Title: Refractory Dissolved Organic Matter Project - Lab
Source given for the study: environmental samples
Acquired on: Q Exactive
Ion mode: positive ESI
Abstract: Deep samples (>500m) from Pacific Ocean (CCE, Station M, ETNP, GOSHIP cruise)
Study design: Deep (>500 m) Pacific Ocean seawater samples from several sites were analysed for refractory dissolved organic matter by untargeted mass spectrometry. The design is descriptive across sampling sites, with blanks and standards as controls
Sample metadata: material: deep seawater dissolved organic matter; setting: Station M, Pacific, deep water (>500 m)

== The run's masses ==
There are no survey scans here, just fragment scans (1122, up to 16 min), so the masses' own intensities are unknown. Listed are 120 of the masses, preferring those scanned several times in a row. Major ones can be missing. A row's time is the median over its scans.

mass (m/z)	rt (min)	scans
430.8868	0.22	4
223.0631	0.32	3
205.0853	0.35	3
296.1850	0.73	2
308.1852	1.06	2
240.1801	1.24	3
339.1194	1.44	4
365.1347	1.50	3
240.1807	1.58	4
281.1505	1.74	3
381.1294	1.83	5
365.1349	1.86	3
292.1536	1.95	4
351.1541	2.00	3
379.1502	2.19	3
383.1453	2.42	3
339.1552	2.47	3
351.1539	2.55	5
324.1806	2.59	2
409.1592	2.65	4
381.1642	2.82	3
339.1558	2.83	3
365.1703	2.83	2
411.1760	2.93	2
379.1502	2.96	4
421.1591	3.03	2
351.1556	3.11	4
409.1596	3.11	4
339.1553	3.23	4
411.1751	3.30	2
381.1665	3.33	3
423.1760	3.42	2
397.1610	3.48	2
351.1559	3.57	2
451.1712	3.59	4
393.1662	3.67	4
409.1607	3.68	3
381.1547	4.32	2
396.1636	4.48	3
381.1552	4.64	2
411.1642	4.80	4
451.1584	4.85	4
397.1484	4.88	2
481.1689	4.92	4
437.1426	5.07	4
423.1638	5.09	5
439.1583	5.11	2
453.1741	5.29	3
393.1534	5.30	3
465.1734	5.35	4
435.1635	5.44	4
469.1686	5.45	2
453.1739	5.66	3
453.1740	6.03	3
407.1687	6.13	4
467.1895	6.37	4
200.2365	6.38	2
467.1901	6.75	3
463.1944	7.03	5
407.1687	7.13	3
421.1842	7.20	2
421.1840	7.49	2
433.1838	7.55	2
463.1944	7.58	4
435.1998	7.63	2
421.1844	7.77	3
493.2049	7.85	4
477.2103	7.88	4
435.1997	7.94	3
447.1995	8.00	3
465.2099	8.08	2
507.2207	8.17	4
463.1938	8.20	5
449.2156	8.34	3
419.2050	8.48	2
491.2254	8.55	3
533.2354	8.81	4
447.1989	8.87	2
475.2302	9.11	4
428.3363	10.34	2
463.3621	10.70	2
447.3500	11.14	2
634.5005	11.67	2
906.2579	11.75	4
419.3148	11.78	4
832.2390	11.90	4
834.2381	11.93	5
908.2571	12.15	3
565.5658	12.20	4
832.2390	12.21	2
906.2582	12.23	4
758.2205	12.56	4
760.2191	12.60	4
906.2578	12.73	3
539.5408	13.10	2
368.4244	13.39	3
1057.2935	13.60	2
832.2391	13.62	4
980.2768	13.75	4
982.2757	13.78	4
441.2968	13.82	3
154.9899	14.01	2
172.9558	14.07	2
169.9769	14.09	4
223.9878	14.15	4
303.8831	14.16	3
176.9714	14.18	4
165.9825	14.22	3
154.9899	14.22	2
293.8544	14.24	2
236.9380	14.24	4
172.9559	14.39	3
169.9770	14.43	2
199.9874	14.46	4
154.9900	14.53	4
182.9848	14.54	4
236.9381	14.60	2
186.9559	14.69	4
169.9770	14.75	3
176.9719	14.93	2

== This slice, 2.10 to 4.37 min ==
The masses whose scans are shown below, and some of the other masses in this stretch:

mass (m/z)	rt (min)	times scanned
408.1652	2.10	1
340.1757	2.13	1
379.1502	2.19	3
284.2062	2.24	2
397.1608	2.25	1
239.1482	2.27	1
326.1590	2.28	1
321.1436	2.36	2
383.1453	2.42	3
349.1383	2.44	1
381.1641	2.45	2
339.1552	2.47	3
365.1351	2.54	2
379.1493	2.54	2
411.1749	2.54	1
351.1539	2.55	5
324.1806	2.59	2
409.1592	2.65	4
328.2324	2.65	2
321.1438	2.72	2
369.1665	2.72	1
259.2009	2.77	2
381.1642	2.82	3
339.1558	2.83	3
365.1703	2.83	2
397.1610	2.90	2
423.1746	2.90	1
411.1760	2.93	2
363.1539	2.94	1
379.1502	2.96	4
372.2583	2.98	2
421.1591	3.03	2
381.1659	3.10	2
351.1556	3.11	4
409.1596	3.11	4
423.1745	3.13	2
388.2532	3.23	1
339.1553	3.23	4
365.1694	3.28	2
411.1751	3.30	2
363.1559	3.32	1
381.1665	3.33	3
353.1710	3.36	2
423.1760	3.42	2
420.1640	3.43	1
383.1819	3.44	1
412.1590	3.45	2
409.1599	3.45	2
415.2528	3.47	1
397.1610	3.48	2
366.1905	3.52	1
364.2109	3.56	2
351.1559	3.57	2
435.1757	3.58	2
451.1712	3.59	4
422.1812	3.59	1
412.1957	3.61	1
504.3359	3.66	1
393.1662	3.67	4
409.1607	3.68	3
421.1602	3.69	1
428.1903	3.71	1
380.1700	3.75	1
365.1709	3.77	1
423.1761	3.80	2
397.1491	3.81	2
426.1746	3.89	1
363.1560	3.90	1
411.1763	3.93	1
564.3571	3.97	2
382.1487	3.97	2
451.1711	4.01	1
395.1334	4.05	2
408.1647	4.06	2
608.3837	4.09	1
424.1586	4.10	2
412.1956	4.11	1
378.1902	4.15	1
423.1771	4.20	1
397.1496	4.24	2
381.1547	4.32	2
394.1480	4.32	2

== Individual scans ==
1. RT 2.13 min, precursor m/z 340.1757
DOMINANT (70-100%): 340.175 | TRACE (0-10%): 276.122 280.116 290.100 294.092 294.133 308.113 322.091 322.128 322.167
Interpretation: Mass differences fit C2H6O to 294.133.

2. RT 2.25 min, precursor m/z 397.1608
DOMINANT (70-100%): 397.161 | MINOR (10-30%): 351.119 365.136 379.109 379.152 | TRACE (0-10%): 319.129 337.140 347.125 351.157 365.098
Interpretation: Mass differences fit C2H6O to 351.119, C2H4O2 to 337.140.

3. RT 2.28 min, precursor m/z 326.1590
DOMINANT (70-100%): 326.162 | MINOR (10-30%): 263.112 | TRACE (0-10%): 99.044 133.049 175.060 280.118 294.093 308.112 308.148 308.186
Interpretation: Mass differences fit H2O to 308.148, C2H6O to 280.118. Low-mass fragments fit 133.049 C5H9O4+, 99.044 C5H7O2+.

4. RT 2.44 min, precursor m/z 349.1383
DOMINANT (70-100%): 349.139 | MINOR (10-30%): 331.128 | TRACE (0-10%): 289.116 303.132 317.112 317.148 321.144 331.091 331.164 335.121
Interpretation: The ion is best explained as C17H21N2O6+.
Fragment ions:
  349.139 = C17H21N2O6+ precursor
  331.128 = C17H19N2O5+ (loss of H2O)
  321.144 = C16H21N2O5+ (loss of CO)
  317.112 = C16H17N2O5+ (loss of CH4O)
  303.132 = C16H19N2O4+ (loss of CH2O2)
  289.116 = C15H17N2O4+ (loss of C2H4O2)

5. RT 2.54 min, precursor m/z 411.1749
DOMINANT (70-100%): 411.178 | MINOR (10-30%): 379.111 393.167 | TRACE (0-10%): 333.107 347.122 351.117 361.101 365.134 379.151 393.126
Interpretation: Not annotated.

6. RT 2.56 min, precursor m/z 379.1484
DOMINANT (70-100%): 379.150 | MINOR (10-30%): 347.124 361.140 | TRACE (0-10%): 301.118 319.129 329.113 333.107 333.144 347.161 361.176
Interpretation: Mass differences fit C2H6O to 333.107.

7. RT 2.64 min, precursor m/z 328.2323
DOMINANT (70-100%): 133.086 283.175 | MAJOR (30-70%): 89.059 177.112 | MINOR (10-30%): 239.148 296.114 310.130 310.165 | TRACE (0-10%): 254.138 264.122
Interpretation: C14H34NO7+; most likely C14H30O7 as [M+NH4]+. No structure assigned. Confidence 0.93. Class: Organooxygen compounds.
Fragment ions:
  283.175 = C12H27O7+ (loss of C2H7N)
  239.148 = C10H23O6+ (loss of C4H11NO)
  177.112 = C8H17O4+
  133.086 = C6H13O3+
  89.059 = C4H9O2+

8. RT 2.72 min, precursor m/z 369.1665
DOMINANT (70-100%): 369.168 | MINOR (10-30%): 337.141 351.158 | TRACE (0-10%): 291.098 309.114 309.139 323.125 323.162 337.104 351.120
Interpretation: Best ion formula, uncertain: C22H25O5+.

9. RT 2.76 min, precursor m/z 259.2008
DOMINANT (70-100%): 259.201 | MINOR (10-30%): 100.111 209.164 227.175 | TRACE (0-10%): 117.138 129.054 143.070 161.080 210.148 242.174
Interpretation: C13H27N2O3+; most likely C13H26N2O3 as [M+H]+. No structure assigned. Confidence 0.98.
Fragment ions:
  259.201 = C13H27N2O3+ precursor
  242.174 = C13H24NO3+ (loss of NH3)
  227.175 = C12H23N2O2+ (loss of CH4O)
  210.148 = C12H20NO2+
  209.164 = C12H21N2O+
  129.054 = C6H9O3+ (loss of C7H18N2)
  117.138 = C6H17N2+ (loss of C7H10O3)
  100.111 = C6H14N+ (loss of C7H13NO3)
Ranked candidates for C13H26N2O3 [M+H]+:
  7-(6-aminohexylamino)-7-oxoheptanoic acid, NCCCCCCNC(=O)CCCCCC(=O)O (0.47)
  methyl 6-(6-aminohexylamino)-6-oxohexanoate, COC(=O)CCCCC(=O)NCCCCCCN (0.10)
  not listed (0.43)

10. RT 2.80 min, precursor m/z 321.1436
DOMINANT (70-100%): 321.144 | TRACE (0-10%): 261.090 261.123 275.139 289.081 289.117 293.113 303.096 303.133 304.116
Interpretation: Composition C16H21N2O5+; not identified further. Confidence 1.00.
Fragment ions:
  321.144 = C16H21N2O5+ precursor
  304.116 = C16H18NO5+ (loss of NH3)
  303.133 = C16H19N2O4+ (loss of H2O)
  293.113 = C14H17N2O5+ (loss of C2H4)
  289.117 = C15H17N2O4+ (loss of CH4O)
  275.139 = C15H19N2O3+ (loss of CH2O2)
  261.123 = C14H17N2O3+ (loss of C2H4O2)

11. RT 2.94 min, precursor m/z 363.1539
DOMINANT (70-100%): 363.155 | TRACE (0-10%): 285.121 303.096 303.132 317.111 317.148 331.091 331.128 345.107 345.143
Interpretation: Mass differences fit H2O to 345.143, CH4O to 331.128, CH2O2 to 317.148, C2H4O2 to 303.132. Formula candidates: C18H23N2O6+ 0.89. The first would be C18H22N2O6 as [M+H]+. Assuming C18H23N2O6+: fragment formulas: 345.143 C18H21N2O5+, 331.128 C17H19N2O5+, 317.148 C17H21N2O4+, 317.111 C16H17N2O5+, 303.132 C16H19N2O4+, 303.096 C15H15N2O5+, 285.121 C16H17N2O3+.

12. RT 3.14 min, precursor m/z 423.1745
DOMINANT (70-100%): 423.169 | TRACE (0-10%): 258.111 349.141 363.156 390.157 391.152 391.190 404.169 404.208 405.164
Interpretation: Mass differences fit H2O to 405.164.

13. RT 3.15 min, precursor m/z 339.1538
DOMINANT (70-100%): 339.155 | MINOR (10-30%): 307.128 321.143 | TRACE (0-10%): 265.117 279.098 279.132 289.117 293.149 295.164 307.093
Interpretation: Composition C16H23N2O6+; not identified further. This ion alone may not settle the call. Confidence 0.98.
Fragment ions:
  339.155 = C16H23N2O6+ precursor
  321.143 = C16H21N2O5+ (loss of H2O)
  307.128 = C15H19N2O5+ (loss of CH4O)
  295.164 = C15H23N2O4+ (loss of CO2)
  293.149 = C15H21N2O4+ (loss of CH2O2)
  289.117 = C15H17N2O4+
  279.132 = C14H19N2O4+ (loss of C2H4O2)
  279.098 = C13H15N2O5+ (loss of C3H8O)
  265.117 = C13H17N2O4+ (loss of C3H6O2)

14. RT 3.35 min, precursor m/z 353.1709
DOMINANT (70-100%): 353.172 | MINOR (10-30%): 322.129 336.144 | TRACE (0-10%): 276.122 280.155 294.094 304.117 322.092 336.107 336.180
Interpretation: Mass differences fit NH3 to 336.144, CH5N to 322.129.

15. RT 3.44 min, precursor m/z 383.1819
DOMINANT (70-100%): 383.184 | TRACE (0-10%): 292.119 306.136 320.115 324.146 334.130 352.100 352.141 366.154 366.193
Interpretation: Mass differences fit NH3 to 366.154, C3H9NO2 to 292.119.

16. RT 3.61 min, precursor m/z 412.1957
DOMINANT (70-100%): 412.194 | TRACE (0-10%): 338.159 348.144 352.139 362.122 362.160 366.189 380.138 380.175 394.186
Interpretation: Best ion formula, uncertain: C20H30NO8+. Confidence 0.63.
Fragment ions:
  412.194 = C20H30NO8+ precursor
  394.186 = C20H28NO7+ (loss of H2O)
  366.189 = C19H28NO6+ (loss of CH2O2)
  362.160 = C19H24NO6+
  352.139 = C17H22NO7+ (loss of C3H8O)
  348.144 = C18H22NO6+
  338.159 = C17H24NO6+ (loss of C3H6O2)

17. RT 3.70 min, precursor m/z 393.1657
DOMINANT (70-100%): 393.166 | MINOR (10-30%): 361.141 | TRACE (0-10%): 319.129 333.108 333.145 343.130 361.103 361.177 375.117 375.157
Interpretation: Best ion formula, uncertain: C22H26NaO5+. A better scan would help confirm this. Confidence 0.56.
Fragment ions:
  393.166 = C22H26NaO5+ precursor
  361.141 = C21H22NaO4+ (loss of CH4O)
  333.145 = C20H22NaO3+ (loss of C2H4O2)
  333.108 = C19H18NaO4+ (loss of C3H8O)
  319.129 = C19H20NaO3+ (loss of C3H6O2)

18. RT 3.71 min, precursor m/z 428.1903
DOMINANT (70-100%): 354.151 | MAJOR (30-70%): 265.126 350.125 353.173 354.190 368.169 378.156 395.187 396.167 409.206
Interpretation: Mass differences fit C2H4O2 to 368.169, C2H2O3 to 354.190.

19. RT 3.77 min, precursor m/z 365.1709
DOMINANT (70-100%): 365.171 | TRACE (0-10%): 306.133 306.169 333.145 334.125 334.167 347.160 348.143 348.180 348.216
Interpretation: Best ion formula, uncertain: C18H25N2O6+. A better scan would help confirm this.

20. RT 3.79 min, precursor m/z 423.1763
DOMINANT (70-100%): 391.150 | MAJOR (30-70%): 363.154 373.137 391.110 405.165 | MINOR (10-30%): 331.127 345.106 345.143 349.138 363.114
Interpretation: Best ion formula, uncertain: C20H27N2O8+. A better scan would help confirm this. Confidence 0.71.
Fragment ions:
  405.165 = C20H25N2O7+ (loss of H2O)
  391.150 = C19H23N2O7+ (loss of CH4O)
  373.137 = C19H21N2O6+
  363.154 = C18H23N2O6+ (loss of C2H4O2)
  349.138 = C17H21N2O6+ (loss of C3H6O2)
  345.143 = C18H21N2O5+ (loss of C2H6O3)
  345.106 = C17H17N2O6+
  331.127 = C17H19N2O5+ (loss of C3H8O3)

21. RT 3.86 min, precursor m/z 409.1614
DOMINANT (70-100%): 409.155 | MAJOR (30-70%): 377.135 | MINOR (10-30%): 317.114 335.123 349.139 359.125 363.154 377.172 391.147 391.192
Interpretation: Mass differences fit CH4O to 377.135, CH2O2 to 363.154, C2H4O2 to 349.139.

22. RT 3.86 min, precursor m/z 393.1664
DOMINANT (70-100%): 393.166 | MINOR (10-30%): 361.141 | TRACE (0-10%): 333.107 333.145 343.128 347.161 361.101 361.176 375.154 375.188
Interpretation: Mass differences fit CH2O2 to 347.161, C2H4O2 to 333.145.

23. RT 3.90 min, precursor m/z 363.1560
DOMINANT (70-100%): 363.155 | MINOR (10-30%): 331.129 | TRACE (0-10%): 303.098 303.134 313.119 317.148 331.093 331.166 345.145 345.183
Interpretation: Best ion formula, uncertain: C21H24NaO4+. A better scan would help confirm this. Confidence 0.65.
Fragment ions:
  363.155 = C21H24NaO4+ precursor
  345.145 = C21H22NaO3+ (loss of H2O)
  331.129 = C20H20NaO3+ (loss of CH4O)
  303.134 = C19H20NaO2+ (loss of C2H4O2)
  303.098 = C18H16NaO3+ (loss of C3H8O)

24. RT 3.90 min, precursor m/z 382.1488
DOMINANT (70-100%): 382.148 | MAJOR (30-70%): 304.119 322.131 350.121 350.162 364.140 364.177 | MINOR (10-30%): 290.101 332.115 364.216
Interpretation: Best ion formula, uncertain: C18H24NO8+. This ion alone may not settle the call.

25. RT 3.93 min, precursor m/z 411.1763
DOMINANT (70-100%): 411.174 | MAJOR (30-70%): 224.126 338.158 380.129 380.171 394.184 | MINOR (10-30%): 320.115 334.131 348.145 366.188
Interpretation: Best ion formula, uncertain: C22H28NaO6+. This ion alone may not settle the call.

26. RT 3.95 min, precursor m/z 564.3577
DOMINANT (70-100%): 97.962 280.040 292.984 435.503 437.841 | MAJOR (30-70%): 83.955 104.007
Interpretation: Best ion formula, uncertain: C24H54NO13+. A better scan would help confirm this.

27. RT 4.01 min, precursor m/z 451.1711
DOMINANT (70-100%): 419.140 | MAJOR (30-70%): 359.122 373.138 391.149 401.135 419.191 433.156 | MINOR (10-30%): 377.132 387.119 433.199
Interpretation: Mass differences fit C2H4O2 to 391.149.

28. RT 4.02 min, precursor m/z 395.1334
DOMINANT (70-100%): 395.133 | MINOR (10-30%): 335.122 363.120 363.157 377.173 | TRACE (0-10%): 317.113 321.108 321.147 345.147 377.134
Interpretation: Best ion formula, uncertain: C19H23O9+. A better scan would help confirm this.

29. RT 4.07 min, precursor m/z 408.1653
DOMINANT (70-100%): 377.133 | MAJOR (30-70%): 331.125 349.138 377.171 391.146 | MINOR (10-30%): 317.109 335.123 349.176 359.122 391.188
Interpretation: Composition C20H26NO8+; not identified further. A better scan would help confirm this. Some main peaks are unassigned, so the spectrum may be mixed.

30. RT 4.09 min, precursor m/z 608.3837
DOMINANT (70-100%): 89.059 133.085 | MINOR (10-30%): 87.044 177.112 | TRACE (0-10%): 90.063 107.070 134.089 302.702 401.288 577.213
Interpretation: Level 3: C26H54O14 | [M+NH4]+ | HO-PEG13-OH or isomer | OCCOCCOCCOCCOCCOCCOCCOCCOCCOCCOCCOCCOCCO.
Fragment ions:
  177.112 = C8H17O4+
  133.085 = C6H13O3+
  89.059 = C4H9O2+
  87.044 = C4H7O2+

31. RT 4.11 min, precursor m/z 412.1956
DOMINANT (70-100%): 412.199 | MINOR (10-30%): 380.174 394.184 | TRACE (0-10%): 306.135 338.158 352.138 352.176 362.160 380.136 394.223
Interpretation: Mass differences fit H2O to 394.184.

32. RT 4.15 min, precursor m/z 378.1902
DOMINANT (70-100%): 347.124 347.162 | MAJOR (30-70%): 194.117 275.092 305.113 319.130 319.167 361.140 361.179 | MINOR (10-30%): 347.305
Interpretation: Composition C20H28NO6+; not identified further. A better scan would help confirm this. Some main peaks are unassigned, so the spectrum may be mixed.

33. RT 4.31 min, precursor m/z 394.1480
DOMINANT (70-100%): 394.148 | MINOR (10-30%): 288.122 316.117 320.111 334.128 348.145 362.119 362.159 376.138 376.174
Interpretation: Mass differences fit H2O to 376.138, C2H4O2 to 334.128.

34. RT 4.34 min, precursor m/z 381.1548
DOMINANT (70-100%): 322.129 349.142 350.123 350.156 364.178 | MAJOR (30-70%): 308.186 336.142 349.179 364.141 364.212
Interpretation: Best ion formula, uncertain: C19H25O8+. A better scan would help confirm this.

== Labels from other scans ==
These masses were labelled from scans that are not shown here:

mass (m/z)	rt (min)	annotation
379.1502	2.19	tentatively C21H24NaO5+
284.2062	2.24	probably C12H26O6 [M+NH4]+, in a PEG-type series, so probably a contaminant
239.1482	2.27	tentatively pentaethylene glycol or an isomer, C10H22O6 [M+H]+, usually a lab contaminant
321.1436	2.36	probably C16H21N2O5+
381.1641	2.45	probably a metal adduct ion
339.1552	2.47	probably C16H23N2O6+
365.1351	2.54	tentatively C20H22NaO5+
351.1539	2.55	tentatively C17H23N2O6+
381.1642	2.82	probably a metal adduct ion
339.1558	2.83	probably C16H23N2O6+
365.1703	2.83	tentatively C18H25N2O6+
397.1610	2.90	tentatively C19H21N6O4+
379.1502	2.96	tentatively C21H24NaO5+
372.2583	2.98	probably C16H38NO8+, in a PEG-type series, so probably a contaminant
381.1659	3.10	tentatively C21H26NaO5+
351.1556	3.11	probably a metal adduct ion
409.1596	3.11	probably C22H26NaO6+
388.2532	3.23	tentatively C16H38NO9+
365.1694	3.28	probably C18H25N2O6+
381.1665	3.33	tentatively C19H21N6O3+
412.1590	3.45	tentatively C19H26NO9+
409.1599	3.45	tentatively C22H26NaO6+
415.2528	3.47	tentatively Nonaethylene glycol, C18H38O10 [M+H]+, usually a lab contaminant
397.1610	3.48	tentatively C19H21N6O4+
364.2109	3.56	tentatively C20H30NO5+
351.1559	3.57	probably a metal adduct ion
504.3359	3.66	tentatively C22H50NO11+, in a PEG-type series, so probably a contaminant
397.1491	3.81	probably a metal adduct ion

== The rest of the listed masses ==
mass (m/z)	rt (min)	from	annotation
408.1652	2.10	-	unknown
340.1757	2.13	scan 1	unknown
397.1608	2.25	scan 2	unknown
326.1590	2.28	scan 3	unknown
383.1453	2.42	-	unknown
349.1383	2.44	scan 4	C17H21N2O6+
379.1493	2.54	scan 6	unknown
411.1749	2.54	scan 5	unknown
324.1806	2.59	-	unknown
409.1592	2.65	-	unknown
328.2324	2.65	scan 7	probably C14H30O7 [M+NH4]+, in a PEG-type series, so probably a contaminant
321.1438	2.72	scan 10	C16H21N2O5+
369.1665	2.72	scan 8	tentatively C22H25O5+
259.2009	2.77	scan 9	probably C13H26N2O3 [M+H]+
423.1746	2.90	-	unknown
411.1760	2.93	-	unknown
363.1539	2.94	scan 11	unknown
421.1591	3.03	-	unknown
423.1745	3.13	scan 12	unknown
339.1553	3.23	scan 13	probably C16H23N2O6+
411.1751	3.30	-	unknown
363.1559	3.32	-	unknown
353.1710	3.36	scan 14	unknown
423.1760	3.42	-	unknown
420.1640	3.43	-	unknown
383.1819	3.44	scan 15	unknown
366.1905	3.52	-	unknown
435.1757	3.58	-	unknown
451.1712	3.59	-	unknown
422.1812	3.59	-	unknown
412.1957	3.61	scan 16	tentatively C20H30NO8+
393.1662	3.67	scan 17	tentatively C22H26NaO5+
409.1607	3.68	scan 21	unknown
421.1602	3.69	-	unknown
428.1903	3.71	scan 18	unknown
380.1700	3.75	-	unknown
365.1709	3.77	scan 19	tentatively C18H25N2O6+
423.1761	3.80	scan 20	tentatively C20H27N2O8+
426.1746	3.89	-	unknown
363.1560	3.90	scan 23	tentatively C21H24NaO4+
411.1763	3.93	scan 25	tentatively C22H28NaO6+
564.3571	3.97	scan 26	tentatively C24H54NO13+
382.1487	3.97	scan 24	tentatively C18H24NO8+
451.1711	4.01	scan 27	unknown
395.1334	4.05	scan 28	tentatively C19H23O9+
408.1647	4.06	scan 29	probably C20H26NO8+ (the spectrum may be mixed)
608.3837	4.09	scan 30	tentatively HO-PEG13-OH or an isomer, C26H54O14 [M+NH4]+, usually a lab contaminant
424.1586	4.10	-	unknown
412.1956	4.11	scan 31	unknown
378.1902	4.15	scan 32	probably C20H28NO6+ (the spectrum may be mixed)
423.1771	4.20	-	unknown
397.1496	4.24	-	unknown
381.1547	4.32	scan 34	tentatively C19H25O8+
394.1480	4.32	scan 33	unknown